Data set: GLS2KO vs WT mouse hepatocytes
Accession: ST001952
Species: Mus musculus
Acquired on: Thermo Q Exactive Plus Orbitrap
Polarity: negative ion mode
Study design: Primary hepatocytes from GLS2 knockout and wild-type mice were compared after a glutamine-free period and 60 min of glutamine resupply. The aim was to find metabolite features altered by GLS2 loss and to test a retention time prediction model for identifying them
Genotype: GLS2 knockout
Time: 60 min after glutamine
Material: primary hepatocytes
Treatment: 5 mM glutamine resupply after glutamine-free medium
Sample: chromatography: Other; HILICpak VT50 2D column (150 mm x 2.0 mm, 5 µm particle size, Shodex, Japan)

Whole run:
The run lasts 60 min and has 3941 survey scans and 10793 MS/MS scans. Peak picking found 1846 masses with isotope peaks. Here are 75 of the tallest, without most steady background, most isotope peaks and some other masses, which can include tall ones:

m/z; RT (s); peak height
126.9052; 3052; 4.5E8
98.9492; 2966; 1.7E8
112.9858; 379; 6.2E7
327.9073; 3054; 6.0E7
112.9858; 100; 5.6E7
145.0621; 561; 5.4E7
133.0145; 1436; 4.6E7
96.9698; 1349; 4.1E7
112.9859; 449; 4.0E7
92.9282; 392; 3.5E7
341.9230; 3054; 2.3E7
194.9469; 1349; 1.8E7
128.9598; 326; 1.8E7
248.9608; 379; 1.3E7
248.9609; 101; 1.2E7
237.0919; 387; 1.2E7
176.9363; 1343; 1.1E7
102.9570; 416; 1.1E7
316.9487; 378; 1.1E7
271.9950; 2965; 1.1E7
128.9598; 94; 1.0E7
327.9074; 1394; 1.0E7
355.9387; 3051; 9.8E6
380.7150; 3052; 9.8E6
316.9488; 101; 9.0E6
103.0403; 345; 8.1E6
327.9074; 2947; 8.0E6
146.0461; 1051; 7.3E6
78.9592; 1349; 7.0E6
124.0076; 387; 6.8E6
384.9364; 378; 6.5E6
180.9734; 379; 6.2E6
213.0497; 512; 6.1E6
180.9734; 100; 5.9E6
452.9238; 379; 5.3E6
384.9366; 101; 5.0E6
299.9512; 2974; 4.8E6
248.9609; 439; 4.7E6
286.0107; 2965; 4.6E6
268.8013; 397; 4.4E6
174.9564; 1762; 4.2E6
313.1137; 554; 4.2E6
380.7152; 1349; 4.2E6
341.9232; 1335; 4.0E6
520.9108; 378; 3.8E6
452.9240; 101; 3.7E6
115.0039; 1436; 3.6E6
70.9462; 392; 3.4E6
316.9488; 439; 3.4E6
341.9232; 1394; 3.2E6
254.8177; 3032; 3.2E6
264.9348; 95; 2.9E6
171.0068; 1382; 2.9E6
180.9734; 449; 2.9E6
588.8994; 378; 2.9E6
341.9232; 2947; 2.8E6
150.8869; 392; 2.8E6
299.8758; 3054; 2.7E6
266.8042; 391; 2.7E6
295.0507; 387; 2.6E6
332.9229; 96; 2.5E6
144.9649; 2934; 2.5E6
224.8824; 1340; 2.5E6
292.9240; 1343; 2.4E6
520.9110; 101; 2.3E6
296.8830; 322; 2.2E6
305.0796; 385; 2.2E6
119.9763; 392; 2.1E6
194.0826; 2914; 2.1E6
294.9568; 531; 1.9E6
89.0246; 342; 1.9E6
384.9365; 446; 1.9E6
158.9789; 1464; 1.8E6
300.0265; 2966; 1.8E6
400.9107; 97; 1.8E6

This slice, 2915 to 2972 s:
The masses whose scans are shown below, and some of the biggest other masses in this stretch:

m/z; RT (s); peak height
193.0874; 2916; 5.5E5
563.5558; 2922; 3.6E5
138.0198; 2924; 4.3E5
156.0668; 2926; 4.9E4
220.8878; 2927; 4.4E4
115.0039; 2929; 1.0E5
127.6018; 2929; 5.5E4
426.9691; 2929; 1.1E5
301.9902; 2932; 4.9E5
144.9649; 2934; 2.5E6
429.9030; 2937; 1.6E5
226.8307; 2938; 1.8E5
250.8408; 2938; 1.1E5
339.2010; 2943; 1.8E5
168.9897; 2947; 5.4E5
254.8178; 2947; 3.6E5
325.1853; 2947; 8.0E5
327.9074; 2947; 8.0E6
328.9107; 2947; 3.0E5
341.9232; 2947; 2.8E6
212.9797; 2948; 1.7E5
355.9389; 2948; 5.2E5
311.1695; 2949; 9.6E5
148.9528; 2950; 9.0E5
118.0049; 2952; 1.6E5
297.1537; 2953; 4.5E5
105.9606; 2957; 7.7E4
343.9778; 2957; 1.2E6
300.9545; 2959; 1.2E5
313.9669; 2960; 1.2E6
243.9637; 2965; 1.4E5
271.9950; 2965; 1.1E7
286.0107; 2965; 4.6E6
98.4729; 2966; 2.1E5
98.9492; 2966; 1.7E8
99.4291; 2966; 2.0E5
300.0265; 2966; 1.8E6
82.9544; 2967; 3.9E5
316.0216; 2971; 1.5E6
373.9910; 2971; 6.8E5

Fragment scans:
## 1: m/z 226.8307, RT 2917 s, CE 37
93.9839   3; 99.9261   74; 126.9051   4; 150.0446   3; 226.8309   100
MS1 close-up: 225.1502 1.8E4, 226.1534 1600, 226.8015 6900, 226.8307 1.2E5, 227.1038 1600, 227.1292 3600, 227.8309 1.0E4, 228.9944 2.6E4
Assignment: Likely inorganic or metal-containing ion.

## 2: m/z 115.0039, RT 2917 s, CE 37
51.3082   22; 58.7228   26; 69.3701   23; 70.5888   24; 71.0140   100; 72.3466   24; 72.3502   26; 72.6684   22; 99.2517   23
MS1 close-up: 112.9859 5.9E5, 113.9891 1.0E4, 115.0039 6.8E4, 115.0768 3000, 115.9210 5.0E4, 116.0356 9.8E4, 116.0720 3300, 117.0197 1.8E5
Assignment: Mass differences fit CO2 to 71.0140. Composition C4H3O4-; not identified further. This scan alone may not settle the call. Much of the strong signal is not assigned to this ion.

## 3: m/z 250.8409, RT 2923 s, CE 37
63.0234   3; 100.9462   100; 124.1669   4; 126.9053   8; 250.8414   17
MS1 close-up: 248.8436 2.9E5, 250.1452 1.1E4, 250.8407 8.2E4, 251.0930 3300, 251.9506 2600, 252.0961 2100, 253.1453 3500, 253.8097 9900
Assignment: Likely inorganic or metal-containing ion.

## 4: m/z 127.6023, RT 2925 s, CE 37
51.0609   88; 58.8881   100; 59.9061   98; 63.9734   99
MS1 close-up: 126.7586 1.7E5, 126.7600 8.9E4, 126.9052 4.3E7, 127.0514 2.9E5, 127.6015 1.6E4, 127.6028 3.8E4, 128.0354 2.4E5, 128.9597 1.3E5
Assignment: Likely inorganic or metal-containing ion. The spectrum may be mixed.

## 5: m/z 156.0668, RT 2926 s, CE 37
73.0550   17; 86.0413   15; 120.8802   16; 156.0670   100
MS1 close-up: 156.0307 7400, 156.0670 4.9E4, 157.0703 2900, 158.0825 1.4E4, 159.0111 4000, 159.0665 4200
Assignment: Tentative composition C7H10NO3-.

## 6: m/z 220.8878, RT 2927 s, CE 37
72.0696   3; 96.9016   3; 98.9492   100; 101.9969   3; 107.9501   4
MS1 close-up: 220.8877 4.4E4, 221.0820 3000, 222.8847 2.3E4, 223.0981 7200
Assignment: Likely inorganic or metal-containing ion.

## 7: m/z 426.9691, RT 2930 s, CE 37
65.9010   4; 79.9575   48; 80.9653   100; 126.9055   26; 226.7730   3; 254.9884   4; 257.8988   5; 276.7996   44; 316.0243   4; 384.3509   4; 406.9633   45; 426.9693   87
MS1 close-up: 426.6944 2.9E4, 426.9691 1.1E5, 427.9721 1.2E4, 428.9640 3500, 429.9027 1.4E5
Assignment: Likely inorganic or metal-containing ion.

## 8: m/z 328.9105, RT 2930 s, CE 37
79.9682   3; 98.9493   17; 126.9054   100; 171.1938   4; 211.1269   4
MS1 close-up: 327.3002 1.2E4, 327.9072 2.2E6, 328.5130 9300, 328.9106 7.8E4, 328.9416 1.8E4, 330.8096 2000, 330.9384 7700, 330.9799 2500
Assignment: Likely inorganic or metal-containing ion.

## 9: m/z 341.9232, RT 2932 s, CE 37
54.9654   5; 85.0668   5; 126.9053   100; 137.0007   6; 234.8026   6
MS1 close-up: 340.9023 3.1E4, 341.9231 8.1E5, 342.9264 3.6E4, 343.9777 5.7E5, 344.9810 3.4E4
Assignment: Likely inorganic or metal-containing ion.

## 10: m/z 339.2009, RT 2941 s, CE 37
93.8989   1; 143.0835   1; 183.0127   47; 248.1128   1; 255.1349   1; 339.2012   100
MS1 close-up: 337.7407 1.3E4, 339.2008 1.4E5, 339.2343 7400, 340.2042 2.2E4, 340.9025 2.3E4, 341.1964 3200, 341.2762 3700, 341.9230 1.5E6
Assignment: Tentative composition C19H31O3S-.
Chance of each structure for C19H32O3S [M-H]-:
  4-tridecan-3-ylbenzenesulfonic acid, CCCCCCCCCCC(CC)c1ccc(S(=O)(=O)O)cc1: 15%
  other: 85%

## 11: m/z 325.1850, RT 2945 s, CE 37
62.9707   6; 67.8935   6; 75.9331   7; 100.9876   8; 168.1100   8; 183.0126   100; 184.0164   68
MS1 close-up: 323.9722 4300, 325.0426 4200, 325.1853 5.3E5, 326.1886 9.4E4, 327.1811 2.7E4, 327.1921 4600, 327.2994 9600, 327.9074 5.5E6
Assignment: [M-H]- of C18H30O3S; a weak lead is Dodecylbenzenesulfonic acid, CCCCCCCCCCCCc1ccc(S(=O)(=O)O)cc1 or something close to it. Class: Benzene and substituted derivatives.

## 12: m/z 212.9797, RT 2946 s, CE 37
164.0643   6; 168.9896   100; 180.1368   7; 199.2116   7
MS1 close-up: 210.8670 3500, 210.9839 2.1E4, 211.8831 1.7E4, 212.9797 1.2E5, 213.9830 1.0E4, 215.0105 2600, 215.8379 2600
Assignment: C4HF7O2, seen as [M-H]-; assigned to PFBA, O=C(O)C(F)(F)C(F)(F)C(F)(F)F. Class: Alkyl halides.
Chance of each structure for C4HF7O2 [M-H]-:
  PFBA, O=C(O)C(F)(F)C(F)(F)C(F)(F)F: 90%
  2,3,3,3-tetrafluoro-2-(trifluoromethyl)propanoic acid, O=C(O)C(F)(C(F)(F)F)C(F)(F)F: 4%
  other: 6%

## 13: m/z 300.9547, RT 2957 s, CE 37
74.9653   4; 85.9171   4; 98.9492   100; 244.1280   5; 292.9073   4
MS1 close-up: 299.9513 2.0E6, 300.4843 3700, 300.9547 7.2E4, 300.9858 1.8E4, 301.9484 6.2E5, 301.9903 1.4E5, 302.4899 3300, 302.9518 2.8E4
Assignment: Likely inorganic or metal-containing ion.

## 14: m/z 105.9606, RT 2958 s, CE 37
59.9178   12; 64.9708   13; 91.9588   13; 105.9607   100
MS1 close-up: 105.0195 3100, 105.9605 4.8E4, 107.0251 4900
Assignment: Tentative composition CNO3S-.

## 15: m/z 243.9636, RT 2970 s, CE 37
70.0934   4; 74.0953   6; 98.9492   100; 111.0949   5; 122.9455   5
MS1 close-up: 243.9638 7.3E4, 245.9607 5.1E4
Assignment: Likely inorganic or metal-containing ion.

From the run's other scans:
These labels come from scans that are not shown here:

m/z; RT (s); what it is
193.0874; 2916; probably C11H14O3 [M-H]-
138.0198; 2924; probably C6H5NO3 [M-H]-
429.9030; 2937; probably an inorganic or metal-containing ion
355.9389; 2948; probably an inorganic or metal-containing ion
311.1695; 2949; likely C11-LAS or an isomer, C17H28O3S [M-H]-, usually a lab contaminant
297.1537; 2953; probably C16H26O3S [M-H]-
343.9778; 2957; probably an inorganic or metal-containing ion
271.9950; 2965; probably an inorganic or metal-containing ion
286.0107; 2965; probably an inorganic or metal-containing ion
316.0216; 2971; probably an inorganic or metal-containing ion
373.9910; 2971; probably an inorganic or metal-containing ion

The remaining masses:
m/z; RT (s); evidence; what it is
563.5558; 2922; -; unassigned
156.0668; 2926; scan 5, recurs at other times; tentatively C7H10NO3- (perhaps background, or a peak's tail)
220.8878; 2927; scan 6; probably an inorganic or metal-containing ion
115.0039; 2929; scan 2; probably C4H3O4- (the spectrum may be mixed)
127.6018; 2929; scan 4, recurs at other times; probably an inorganic or metal-containing ion (perhaps background, or a peak's tail)
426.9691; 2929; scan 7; probably an inorganic or metal-containing ion
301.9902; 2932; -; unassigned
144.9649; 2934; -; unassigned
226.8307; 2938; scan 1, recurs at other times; probably an inorganic or metal-containing ion (perhaps background, or a peak's tail)
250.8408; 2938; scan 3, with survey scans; probably an isotope peak of 248.8437
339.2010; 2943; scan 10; tentatively C19H31O3S-
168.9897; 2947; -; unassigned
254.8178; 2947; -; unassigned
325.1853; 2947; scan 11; tentatively Dodecylbenzenesulfonic acid or an isomer, C18H30O3S [M-H]-, usually a lab contaminant
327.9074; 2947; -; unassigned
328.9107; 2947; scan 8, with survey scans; probably an isotope peak of 327.9074
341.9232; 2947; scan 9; probably an inorganic or metal-containing ion
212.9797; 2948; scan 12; PFBA, C4HF7O2 [M-H]-, usually a lab contaminant
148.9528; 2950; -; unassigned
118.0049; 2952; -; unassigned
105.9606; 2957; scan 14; tentatively CNO3S-
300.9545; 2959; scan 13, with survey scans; probably an isotope peak of 299.9512
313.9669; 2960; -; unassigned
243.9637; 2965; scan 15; probably an inorganic or metal-containing ion
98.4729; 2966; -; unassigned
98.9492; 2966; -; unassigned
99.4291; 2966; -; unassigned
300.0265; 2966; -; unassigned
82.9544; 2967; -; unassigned